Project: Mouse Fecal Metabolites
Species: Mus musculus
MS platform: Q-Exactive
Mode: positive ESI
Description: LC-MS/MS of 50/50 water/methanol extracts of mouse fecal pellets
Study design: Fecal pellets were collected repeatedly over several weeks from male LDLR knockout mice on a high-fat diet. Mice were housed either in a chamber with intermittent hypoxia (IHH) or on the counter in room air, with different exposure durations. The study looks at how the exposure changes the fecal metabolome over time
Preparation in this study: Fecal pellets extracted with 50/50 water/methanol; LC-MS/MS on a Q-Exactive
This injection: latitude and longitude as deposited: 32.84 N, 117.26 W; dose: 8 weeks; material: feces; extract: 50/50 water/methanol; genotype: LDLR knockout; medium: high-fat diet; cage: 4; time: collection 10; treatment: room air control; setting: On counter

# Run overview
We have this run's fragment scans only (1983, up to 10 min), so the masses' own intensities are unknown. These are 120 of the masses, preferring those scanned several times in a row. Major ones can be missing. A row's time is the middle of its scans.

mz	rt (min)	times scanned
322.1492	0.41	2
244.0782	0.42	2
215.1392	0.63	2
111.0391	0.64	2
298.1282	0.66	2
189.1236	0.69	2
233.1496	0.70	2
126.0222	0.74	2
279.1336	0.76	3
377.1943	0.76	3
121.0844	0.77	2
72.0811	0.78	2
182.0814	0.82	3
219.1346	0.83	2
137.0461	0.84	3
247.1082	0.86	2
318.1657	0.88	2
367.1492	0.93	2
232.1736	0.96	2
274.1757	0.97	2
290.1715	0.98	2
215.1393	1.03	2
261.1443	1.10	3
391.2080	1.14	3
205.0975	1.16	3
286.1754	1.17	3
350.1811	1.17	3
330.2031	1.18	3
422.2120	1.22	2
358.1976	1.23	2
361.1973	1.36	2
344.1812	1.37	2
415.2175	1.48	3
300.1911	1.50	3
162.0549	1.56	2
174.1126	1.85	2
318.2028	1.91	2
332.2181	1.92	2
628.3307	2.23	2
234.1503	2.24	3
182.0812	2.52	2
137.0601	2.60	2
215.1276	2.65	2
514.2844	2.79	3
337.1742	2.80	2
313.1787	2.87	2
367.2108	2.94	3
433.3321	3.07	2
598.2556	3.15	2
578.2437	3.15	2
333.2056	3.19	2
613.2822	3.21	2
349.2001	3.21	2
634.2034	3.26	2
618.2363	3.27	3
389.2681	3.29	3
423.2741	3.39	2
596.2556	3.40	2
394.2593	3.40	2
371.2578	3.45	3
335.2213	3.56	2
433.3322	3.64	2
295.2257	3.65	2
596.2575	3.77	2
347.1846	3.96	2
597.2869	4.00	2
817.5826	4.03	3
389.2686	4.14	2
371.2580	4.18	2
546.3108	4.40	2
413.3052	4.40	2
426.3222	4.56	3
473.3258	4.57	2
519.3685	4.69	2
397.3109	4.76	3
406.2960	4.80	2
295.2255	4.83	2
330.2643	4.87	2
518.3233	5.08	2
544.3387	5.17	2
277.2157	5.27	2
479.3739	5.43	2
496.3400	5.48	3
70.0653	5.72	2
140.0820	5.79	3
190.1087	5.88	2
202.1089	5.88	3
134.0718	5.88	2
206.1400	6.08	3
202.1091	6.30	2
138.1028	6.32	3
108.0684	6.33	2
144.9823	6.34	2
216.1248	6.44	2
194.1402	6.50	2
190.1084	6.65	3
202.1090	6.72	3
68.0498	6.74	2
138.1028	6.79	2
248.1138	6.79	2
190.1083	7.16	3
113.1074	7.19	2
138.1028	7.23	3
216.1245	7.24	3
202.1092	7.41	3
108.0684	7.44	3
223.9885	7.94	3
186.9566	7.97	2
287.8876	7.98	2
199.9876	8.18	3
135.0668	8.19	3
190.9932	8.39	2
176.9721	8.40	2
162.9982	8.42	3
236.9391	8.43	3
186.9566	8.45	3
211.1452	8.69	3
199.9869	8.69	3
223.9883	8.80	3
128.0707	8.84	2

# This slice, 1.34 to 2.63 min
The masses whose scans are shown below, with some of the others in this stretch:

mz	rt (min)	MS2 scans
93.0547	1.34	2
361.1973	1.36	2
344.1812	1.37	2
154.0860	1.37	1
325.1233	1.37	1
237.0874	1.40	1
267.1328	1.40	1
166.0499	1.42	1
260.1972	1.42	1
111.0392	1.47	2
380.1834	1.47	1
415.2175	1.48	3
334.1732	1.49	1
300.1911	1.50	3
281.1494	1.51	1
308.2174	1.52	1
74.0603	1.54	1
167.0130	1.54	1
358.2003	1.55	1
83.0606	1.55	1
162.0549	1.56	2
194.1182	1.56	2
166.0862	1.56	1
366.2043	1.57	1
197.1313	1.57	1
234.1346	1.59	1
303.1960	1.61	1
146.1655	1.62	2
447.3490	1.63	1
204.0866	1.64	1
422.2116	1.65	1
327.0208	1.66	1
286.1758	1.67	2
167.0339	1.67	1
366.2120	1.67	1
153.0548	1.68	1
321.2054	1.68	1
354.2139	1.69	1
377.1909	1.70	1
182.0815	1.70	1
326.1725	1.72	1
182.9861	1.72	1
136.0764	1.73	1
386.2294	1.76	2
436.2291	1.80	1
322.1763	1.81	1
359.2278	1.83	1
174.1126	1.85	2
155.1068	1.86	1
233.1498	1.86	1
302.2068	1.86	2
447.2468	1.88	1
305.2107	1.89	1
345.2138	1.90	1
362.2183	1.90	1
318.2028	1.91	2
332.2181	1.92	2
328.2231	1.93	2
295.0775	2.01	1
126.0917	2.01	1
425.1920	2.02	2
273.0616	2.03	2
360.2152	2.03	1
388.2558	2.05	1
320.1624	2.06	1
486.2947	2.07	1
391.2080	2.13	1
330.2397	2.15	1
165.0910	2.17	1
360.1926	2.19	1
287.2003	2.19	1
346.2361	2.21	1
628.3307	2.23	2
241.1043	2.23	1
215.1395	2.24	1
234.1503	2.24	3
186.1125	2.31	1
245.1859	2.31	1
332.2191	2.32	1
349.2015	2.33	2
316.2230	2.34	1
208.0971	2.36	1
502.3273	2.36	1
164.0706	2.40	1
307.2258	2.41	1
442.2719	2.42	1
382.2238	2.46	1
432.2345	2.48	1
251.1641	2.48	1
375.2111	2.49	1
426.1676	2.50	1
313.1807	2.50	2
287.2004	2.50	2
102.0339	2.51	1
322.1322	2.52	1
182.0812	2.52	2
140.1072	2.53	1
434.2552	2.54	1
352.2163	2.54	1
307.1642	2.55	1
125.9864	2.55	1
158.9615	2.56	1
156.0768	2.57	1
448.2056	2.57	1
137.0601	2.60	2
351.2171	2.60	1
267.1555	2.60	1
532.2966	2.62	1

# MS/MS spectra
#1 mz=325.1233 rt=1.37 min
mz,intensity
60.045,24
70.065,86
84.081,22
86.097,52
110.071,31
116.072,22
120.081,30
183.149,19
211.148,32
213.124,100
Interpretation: Formula candidates: C11H21N2O9+, score 0.18. Small ions: 120.081 C8H10N+, 86.097 C5H12N+, 84.081 C5H10N+, 70.065 C4H8N+, 60.045 C2H6NO+. Possible markers: 120.081 (phenylalanine immonium), 86.097 (leucine or isoleucine immonium), 84.081 (lysine or pipecolate immonium).

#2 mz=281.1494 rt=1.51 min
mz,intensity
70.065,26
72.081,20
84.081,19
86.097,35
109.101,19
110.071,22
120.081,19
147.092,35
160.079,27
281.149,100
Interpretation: Likely formula C14H20N2O4 ([M+H]+, ion C14H21N2O4+). Confidence 0.89.
Peak assignments: 70.065 C4H8N+; 72.081 C4H10N+; 84.081 C5H10N+ (loss of C9H11NO4); 86.097 C5H12N+ (loss of C9H9NO4); 109.101 C8H13+ (loss of C6H8N2O4); 120.081 C8H10N+ (loss of C6H11NO4); 147.092 C9H11N2+ (loss of C5H10O4); 281.149 C14H21N2O4+ precursor

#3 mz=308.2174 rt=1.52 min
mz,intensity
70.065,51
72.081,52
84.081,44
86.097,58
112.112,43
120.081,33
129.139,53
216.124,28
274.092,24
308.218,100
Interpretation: Tentative composition C13H30N3O5+. Confidence 0.52.
Peak assignments: 70.065 C4H8N+; 72.081 C4H10N+; 84.081 C5H10N+; 86.097 C5H12N+; 112.112 C7H14N+ (loss of C6H16N2O5); 120.081 C8H10N+; 129.139 C7H17N2+ (loss of C6H13NO5); 216.124 C10H18NO4+; 308.218 C13H30N3O5+ precursor
Ranked candidates for C13H29N3O5 [M+H]+: NCCCNCCCCNCC(=O)C(O)C(O)C(O)CO (in silico), p=12%; not listed, p=88%

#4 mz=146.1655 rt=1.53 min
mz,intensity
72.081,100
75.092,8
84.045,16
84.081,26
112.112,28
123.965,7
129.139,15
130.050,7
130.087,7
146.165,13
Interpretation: [M+H]+ of C7H19N3; best candidate, uncertain: spermidine, NCCCCNCCCN. This scan alone may not settle the call. Confidence 0.63.
Peak assignments: 72.081 C4H10N+ (loss of C3H10N2); 75.092 C3H11N2+ (loss of C4H9N); 129.139 C7H17N2+ (loss of NH3); 146.165 C7H20N3+ precursor
Ranked candidates for C7H19N3 [M+H]+: spermidine, NCCCCNCCCN, p=63%; not listed, p=37%

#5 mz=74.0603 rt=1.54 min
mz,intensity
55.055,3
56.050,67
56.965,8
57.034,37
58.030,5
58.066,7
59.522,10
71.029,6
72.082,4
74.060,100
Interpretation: Composition C3H8NO+; not identified further. May be an in-source fragment. Confidence 1.00.
Peak assignments: 56.050 C3H6N+ (loss of H2O); 57.034 C3H5O+ (loss of NH3); 58.030 C2H4NO+ (loss of CH4); 74.060 C3H8NO+ precursor

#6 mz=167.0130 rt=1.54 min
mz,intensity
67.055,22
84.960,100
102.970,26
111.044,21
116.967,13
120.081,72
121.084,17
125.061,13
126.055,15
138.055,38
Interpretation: Likely inorganic or metal-containing ion. This scan alone may not settle the call. Confidence 0.78.

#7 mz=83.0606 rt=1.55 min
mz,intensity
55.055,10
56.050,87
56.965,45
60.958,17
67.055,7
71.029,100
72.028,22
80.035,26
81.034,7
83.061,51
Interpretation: Tentative composition C4H7N2+. This spectrum alone may not be enough to confirm it. Some main peaks are unassigned, so the spectrum may be mixed.

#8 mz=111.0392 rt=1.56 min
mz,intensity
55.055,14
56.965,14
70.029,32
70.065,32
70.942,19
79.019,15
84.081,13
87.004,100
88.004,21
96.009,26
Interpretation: Not annotated.

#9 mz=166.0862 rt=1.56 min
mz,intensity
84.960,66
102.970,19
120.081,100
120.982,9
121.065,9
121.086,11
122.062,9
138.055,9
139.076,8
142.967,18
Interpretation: [M+H]+ of C9H11NO2, probably Phenylalanine, NC(Cc1ccccc1)C(=O)O. Some main peaks are unassigned, so the spectrum may be mixed.

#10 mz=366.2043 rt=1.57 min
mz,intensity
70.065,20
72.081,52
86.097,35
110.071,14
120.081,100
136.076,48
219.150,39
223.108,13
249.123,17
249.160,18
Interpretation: [M+H]+ of C18H27N3O5; a weak lead is Val-Phe-Thr, CC(C)C(N)C(=O)NC(Cc1ccccc1)C(=O)NC(C(=O)O)C(C)O or something close to it. Confidence 0.70.
Peak assignments: 70.065 C4H8N+; 72.081 C4H10N+; 86.097 C5H12N+; 110.071 C5H8N3+; 120.081 C8H10N+; 136.076 C8H10NO+; 219.150 C13H19N2O+ (loss of C5H9NO4); 223.108 C11H15N2O3+ (loss of C7H13NO2); 249.123 C13H17N2O3+ (loss of C5H11NO2); 249.160 C14H21N2O2+ (loss of C4H7NO3)

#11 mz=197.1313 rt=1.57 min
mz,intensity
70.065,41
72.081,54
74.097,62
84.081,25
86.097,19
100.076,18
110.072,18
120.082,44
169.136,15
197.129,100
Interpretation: Losses from the precursor: CO to 169.136. Small ions: 74.097 C4H12N+.

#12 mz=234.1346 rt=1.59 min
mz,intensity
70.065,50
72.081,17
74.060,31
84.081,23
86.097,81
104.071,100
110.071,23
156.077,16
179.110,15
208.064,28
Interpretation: [M+H]+ of C10H19NO5; best candidate, uncertain: Methyl pantothenate, COC(=O)CCNC(=O)C(O)C(C)(C)CO. Confidence 0.54.
Peak assignments: 70.065 C4H8N+ (loss of C6H12O5); 72.081 C4H10N+ (loss of C6H10O5); 74.060 C3H8NO+ (loss of C7H12O4); 84.081 C5H10N+ (loss of C5H10O5); 86.097 C5H12N+ (loss of C5H8O5); 104.071 C4H10NO2+ (loss of C6H10O3)
Ranked candidates for C10H19NO5 [M+H]+: Methyl pantothenate, COC(=O)CCNC(=O)C(O)C(C)(C)CO, p=54%; CC(CC(=O)O)NC(=O)C(O)C(C)(C)CO, p=3%; not listed, p=43%

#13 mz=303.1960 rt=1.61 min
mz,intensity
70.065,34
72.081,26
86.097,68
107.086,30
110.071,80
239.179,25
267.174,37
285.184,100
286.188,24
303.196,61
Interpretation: Losses from the precursor: H2O to 285.184, 2 H2O to 267.174, CH2O2 + H2O to 239.179. Small ions: 107.086 C8H11+, 86.097 C5H12N+, 72.081 C4H10N+, 70.065 C4H8N+. Possible markers: 86.097 (leucine or isoleucine immonium), 70.065 (proline immonium).

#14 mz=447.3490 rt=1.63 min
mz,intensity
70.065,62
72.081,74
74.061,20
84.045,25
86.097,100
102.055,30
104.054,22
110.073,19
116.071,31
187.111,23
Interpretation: Small ions: 116.071 C5H10NO2+, 102.055 C4H8NO2+, 86.097 C5H12N+, 84.045 C4H6NO+, 74.061 C3H8NO+, 72.081 C4H10N+, 70.065 C4H8N+. Possible markers: 86.097 (leucine or isoleucine immonium), 84.045 (glutamate or glutamine fragment), 70.065 (proline immonium).

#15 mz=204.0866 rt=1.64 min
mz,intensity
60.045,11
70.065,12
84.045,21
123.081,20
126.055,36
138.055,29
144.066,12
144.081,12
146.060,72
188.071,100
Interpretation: Tentative composition C8H14NO5+. Some main peaks are unassigned, so the spectrum may be mixed.

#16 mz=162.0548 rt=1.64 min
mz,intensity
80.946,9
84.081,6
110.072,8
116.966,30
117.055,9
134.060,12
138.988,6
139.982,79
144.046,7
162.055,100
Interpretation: Composition C9H8NO2+; not identified further. This scan alone may not settle the call.

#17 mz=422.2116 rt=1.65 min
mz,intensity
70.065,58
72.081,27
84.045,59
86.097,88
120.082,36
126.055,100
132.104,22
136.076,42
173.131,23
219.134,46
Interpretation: Losses from the precursor: C8H13NO5 to 219.134. Small ions: 86.097 C5H12N+, 84.045 C4H6NO+, 72.081 C4H10N+, 70.065 C4H8N+. Possible markers: 86.097 (leucine or isoleucine immonium), 84.045 (glutamate or glutamine fragment), 70.065 (proline immonium).

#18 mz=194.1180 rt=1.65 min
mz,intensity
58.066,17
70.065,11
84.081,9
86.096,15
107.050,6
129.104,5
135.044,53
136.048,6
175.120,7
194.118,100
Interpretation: Likely formula C11H15NO2 ([M+H]+, ion C11H16NO2+). Confidence 0.82.
Peak assignments: 58.066 C3H8N+ (loss of C8H8O2); 70.065 C4H8N+ (loss of C7H8O2); 84.081 C5H10N+ (loss of C6H6O2); 86.096 C5H12N+ (loss of C6H4O2); 107.050 C7H7O+ (loss of C4H9NO); 135.044 C8H7O2+ (loss of C3H9N); 194.118 C11H16NO2+ precursor

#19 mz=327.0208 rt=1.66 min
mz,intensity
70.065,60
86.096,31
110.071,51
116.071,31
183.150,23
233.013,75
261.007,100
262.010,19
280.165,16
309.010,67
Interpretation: [M+H]+ of C11H10N4O4S2; best candidate, uncertain: Hirudonucleodisulfide b, CSc1c(C(O)CO)sc2nc3[nH]c(=O)[nH]c(=O)c3nc12. Confidence 0.63.
Peak assignments: 110.071 C5H8N3+; 233.013 C9H5N4O2S+ (loss of C2H6O2S); 309.010 C11H9N4O3S2+ (loss of H2O)
Ranked candidates for C11H10N4O4S2 [M+H]+: Hirudonucleodisulfide b, CSc1c(C(O)CO)sc2nc3[nH]c(=O)[nH]c(=O)c3nc12, p=63%; not listed, p=37%

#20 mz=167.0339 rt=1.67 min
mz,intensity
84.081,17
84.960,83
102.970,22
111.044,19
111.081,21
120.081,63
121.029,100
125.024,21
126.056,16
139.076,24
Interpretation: Losses from the precursor: C2H2O to 125.024, CH2O2 to 121.029.

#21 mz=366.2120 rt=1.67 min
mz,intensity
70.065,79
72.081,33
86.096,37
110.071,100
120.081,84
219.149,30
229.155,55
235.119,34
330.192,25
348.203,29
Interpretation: Likely formula C17H27N5O4 ([M+H]+, ion C17H28N5O4+). This scan alone may not settle the call. Confidence 0.79.
Peak assignments: 70.065 C4H8N+; 72.081 C4H10N+; 86.096 C5H12N+; 110.071 C5H8N3+; 120.081 C8H10N+; 219.149 C13H19N2O+ (loss of C4H9N3O3); 229.155 C11H21N2O3+ (loss of C6H7N3O); 235.119 C11H15N4O2+ (loss of C6H13NO2); 330.192 C17H24N5O2+ (loss of 2 H2O); 348.203 C17H26N5O3+ (loss of H2O)

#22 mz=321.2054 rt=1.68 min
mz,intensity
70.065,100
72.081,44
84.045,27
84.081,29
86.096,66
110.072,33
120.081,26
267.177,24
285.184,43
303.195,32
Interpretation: Losses from the precursor: H2O to 303.195, 2 H2O to 285.184. Small ions: 120.081 C8H10N+, 86.096 C5H12N+, 84.081 C5H10N+, 84.045 C4H6NO+, 72.081 C4H10N+, 70.065 C4H8N+. Possible markers: 120.081 (phenylalanine immonium), 86.096 (leucine or isoleucine immonium), 84.081 (lysine or pipecolate immonium).

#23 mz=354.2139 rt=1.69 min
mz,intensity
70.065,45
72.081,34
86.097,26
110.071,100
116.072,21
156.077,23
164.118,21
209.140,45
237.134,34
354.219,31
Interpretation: Likely formula C16H27N5O4 ([M+H]+, ion C16H28N5O4+). Confidence 0.98.
Peak assignments: 70.065 C4H8N+; 72.081 C4H10N+; 86.097 C5H12N+; 110.071 C5H8N3+; 156.077 C6H10N3O2+ (loss of C10H18N2O2); 164.118 C9H14N3+ (loss of C7H14N2O4); 209.140 C10H17N4O+ (loss of C6H11NO3); 237.134 C11H17N4O2+ (loss of C5H11NO2)

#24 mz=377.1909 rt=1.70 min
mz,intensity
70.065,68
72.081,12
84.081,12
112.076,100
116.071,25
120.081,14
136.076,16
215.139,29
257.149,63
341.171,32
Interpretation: Likely formula C16H28N2O8 ([M+H]+, ion C16H29N2O8+). This scan alone may not settle the call. Confidence 0.72.
Peak assignments: 70.065 C4H8N+; 72.081 C4H10N+; 84.081 C5H10N+; 112.076 C6H10NO+; 116.071 C5H10NO2+; 120.081 C8H10N+; 136.076 C8H10NO+; 215.139 C10H19N2O3+ (loss of C6H10O5); 257.149 C12H21N2O4+ (loss of C4H8O4); 341.171 C16H25N2O6+ (loss of 2 H2O)

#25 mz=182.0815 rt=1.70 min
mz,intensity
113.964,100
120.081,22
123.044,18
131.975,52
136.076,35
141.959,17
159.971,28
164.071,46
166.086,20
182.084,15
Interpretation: Likely formula C9H11NO3 ([M+H]+, ion C9H12NO3+). Some main peaks are unassigned, so the spectrum may be mixed.

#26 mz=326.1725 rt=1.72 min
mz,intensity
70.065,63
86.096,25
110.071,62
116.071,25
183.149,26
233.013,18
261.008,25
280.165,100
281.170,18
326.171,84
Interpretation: Likely formula C15H23N3O5 ([M+H]+, ion C15H24N3O5+). Confidence 0.81.
Peak assignments: 70.065 C4H8N+; 86.096 C5H12N+; 110.071 C5H8N3+; 116.071 C5H10NO2+; 183.149 C10H19N2O+ (loss of C5H5NO4); 280.165 C14H22N3O3+ (loss of CH2O2); 326.171 C15H24N3O5+ precursor

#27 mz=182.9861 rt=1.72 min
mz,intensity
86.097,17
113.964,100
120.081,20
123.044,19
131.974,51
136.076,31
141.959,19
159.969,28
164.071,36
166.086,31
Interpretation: Likely iron adduct ion: FeC5H7N2O2+. Confidence 0.95.

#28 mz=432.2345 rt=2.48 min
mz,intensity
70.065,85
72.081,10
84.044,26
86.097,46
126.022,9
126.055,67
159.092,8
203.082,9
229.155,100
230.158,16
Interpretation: Formula candidates: C19H34N3O8+, score 0.19. Losses from the precursor: C8H13NO5 to 229.155. Small ions: 159.092 C10H11N2+, 86.097 C5H12N+, 84.044 C4H6NO+, 72.081 C4H10N+, 70.065 C4H8N+. Possible markers: 86.097 (leucine or isoleucine immonium), 84.044 (glutamate or glutamine fragment), 70.065 (proline immonium).

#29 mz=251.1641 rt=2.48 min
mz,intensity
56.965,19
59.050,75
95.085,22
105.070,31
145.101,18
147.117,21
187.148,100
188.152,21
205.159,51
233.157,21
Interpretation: Losses from the precursor: CH2O2 to 205.159, CH2O2 + H2O to 187.148. Small ions: 147.117 C11H15+, 145.101 C11H13+, 105.070 C8H9+, 95.085 C7H11+, 59.050 C3H7O+.

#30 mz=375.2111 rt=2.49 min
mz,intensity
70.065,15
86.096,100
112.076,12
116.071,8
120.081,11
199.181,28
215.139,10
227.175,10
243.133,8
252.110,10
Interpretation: Tentative composition C17H31N2O7+. Confidence 0.53.
Peak assignments: 70.065 C4H8N+; 86.096 C5H12N+; 112.076 C6H10NO+; 116.071 C5H10NO2+; 120.081 C8H10N+; 199.181 C11H23N2O+ (loss of C6H8O6); 215.139 C10H19N2O3+ (loss of C7H12O4); 227.175 C12H23N2O2+ (loss of C5H8O5); 243.133 C11H19N2O4+ (loss of C6H12O3)

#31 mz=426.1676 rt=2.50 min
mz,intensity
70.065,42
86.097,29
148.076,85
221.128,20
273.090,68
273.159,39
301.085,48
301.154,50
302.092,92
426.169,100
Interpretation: Formula candidates: C22H24N3O6+, score 0.14. Small ions: 86.097 C5H12N+, 70.065 C4H8N+. Possible markers: 86.097 (leucine or isoleucine immonium), 70.065 (proline immonium).

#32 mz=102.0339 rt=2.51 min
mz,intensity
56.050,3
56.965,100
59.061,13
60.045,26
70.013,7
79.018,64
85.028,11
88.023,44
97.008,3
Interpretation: Unassigned.

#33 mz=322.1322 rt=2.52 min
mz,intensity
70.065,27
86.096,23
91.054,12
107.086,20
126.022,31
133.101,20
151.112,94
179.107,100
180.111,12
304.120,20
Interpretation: Tentative composition C13H24NO6S+. Confidence 0.73.
Peak assignments: 70.065 C4H8N+; 86.096 C5H12N+; 91.054 C7H7+; 107.086 C8H11+; 126.022 C2H8NO3S+ (loss of C11H16O3); 133.101 C10H13+; 151.112 C10H15O+ (loss of C3H9NO5S); 179.107 C11H15O2+; 304.120 C13H22NO5S+ (loss of H2O)

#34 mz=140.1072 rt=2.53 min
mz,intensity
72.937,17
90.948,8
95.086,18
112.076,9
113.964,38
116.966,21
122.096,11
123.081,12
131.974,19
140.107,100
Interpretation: Tentative composition C8H14NO+.

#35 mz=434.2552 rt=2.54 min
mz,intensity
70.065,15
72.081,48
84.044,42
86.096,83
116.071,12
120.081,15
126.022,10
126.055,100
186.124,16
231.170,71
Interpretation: Tentative composition C21H40NO6S+. This spectrum alone may not be enough to confirm it. Confidence 0.54.
Peak assignments: 70.065 C4H8N+; 72.081 C4H10N+; 84.044 C4H6NO+; 86.096 C5H12N+; 116.071 C5H10NO2+; 120.081 C8H10N+; 126.022 C2H8NO3S+; 126.055 C6H8NO2+

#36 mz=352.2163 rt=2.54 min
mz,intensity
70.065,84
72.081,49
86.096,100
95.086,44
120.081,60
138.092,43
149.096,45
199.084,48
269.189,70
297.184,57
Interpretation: Small ions: 120.081 C8H10N+, 95.086 C7H11+, 86.096 C5H12N+, 72.081 C4H10N+, 70.065 C4H8N+. Possible markers: 120.081 (phenylalanine immonium), 86.096 (leucine or isoleucine immonium), 70.065 (proline immonium).

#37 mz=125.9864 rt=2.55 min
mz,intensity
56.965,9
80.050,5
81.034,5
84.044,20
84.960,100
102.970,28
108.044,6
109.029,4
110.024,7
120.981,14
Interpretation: Likely calcium adduct ion: CaC3H4NO2+. Confidence 0.65.

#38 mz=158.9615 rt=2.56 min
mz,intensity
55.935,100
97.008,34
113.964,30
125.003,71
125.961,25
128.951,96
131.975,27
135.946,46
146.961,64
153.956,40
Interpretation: Likely salt cluster ion. Confidence 0.80.

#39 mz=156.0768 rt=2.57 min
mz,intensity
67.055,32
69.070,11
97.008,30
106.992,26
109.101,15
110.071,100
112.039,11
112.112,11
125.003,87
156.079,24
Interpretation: [M+H]+ of C6H9N3O2, probably histidine, NC(Cc1c[nH]cn1)C(=O)O. Some main peaks are unassigned, so the spectrum may be mixed.

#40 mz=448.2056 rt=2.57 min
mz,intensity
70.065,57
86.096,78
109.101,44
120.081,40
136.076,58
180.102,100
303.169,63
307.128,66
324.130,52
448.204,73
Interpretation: Tentative composition C20H31N3NaO7+. Another ion of the same compound would help confirm this. Confidence 0.61.
Peak assignments: 70.065 C4H8N+; 86.096 C5H12N+; 109.101 C8H13+; 120.081 C8H10N+; 136.076 C8H10NO+; 180.102 C10H14NO2+; 448.204 C20H31N3NaO7+ precursor

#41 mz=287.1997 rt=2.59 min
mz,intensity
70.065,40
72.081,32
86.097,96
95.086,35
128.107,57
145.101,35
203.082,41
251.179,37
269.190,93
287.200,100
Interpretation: Losses from the precursor: H2O to 269.190, 2 H2O to 251.179. Small ions: 145.101 C11H13+, 95.086 C7H11+, 86.097 C5H12N+, 72.081 C4H10N+, 70.065 C4H8N+. Possible markers: 86.097 (leucine or isoleucine immonium), 70.065 (proline immonium).

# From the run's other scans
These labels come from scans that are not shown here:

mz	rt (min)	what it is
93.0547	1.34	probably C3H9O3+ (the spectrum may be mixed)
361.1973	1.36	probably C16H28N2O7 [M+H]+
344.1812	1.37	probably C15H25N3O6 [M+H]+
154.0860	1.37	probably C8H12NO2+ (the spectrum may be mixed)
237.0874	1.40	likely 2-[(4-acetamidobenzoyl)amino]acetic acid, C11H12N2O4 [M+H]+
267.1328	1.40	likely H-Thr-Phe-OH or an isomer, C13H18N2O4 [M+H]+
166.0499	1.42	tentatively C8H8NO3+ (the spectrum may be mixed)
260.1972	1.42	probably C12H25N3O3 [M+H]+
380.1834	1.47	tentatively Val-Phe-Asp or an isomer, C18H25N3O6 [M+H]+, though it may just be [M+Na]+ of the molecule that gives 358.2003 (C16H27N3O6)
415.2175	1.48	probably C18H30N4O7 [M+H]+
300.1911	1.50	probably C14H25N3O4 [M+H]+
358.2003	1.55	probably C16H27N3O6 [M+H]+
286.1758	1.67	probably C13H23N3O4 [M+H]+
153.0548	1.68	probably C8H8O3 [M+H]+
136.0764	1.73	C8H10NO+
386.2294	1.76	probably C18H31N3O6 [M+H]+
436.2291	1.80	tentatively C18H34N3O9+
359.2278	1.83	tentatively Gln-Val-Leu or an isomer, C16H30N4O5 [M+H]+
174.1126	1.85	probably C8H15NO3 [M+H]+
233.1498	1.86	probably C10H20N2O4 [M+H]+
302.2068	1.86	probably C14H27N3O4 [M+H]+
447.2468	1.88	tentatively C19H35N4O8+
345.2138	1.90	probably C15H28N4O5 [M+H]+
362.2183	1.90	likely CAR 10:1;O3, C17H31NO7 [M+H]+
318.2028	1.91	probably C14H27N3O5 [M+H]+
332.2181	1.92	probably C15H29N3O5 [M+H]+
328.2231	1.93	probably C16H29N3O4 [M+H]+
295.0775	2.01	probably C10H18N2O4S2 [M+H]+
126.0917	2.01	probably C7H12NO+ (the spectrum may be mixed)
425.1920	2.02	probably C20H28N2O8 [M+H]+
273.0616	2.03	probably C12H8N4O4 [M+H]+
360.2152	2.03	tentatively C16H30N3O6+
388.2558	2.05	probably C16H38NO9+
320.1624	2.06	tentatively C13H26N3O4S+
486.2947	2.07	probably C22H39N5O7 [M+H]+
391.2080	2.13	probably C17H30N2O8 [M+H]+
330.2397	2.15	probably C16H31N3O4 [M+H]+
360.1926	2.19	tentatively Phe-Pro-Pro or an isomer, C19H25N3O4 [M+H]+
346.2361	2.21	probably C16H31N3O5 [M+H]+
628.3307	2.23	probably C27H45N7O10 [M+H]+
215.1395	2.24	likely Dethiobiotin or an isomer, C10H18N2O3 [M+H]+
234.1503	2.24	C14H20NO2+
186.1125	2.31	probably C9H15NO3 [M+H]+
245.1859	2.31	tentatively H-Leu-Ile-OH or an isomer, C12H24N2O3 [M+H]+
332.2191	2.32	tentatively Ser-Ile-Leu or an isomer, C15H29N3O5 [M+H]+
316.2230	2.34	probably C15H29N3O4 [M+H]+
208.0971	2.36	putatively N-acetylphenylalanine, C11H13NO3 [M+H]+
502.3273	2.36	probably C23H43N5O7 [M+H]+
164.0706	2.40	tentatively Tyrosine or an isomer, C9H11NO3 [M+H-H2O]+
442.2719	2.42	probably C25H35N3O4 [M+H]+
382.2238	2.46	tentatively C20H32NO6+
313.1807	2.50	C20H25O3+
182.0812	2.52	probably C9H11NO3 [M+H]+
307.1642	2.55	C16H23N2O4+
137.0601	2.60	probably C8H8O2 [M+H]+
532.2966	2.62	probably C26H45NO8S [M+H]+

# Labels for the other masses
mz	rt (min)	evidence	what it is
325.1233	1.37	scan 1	not assigned
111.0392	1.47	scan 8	not assigned
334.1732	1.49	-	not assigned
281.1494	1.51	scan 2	probably C14H20N2O4 [M+H]+
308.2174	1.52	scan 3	tentatively C13H30N3O5+
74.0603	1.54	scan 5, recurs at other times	C3H8NO+ (perhaps background, or a peak's tail)
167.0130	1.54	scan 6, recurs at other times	probably an inorganic or metal-containing ion (perhaps background, or a peak's tail)
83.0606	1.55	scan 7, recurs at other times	tentatively C4H7N2+ (the spectrum may be mixed) (perhaps background, or a peak's tail)
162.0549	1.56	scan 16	probably C9H8NO2+
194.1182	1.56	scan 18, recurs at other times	probably C11H15NO2 [M+H]+ (perhaps background, or a peak's tail)
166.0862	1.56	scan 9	likely Phenylalanine, C9H11NO2 [M+H]+ (the spectrum may be mixed)
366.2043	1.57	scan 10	tentatively Val-Phe-Thr or an isomer, C18H27N3O5 [M+H]+
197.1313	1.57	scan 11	not assigned
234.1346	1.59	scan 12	tentatively Methyl pantothenate, C10H19NO5 [M+H]+
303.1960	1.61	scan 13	not assigned
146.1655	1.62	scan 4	tentatively spermidine, C7H19N3 [M+H]+
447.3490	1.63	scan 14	not assigned
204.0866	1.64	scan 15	tentatively C8H14NO5+ (the spectrum may be mixed)
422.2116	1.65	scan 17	not assigned
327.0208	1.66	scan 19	tentatively Hirudonucleodisulfide b, C11H10N4O4S2 [M+H]+
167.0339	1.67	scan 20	not assigned
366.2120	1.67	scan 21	probably C17H27N5O4 [M+H]+
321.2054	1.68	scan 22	not assigned
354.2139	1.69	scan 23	probably C16H27N5O4 [M+H]+
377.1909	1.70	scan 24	probably C16H28N2O8 [M+H]+
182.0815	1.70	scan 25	probably C9H11NO3 [M+H]+ (the spectrum may be mixed)
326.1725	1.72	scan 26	probably C15H23N3O5 [M+H]+
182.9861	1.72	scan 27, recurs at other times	probably an iron adduct ion (perhaps background, or a peak's tail)
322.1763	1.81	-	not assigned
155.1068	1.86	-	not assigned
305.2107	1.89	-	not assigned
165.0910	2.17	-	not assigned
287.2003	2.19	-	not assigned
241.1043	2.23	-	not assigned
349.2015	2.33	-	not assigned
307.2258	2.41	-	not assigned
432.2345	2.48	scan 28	not assigned
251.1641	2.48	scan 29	not assigned
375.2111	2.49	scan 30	tentatively C17H31N2O7+
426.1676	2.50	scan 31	not assigned
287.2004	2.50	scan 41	not assigned
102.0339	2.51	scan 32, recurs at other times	not assigned (perhaps background, or a peak's tail)
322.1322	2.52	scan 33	tentatively C13H24NO6S+
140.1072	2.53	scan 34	tentatively C8H14NO+
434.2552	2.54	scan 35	tentatively C21H40NO6S+
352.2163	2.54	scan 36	not assigned
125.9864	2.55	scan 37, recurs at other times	probably a calcium adduct ion (perhaps background, or a peak's tail)
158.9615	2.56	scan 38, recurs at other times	probably a salt cluster ion (perhaps background, or a peak's tail)
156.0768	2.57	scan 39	likely histidine, C6H9N3O2 [M+H]+ (the spectrum may be mixed)
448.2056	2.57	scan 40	tentatively C20H31N3NaO7+
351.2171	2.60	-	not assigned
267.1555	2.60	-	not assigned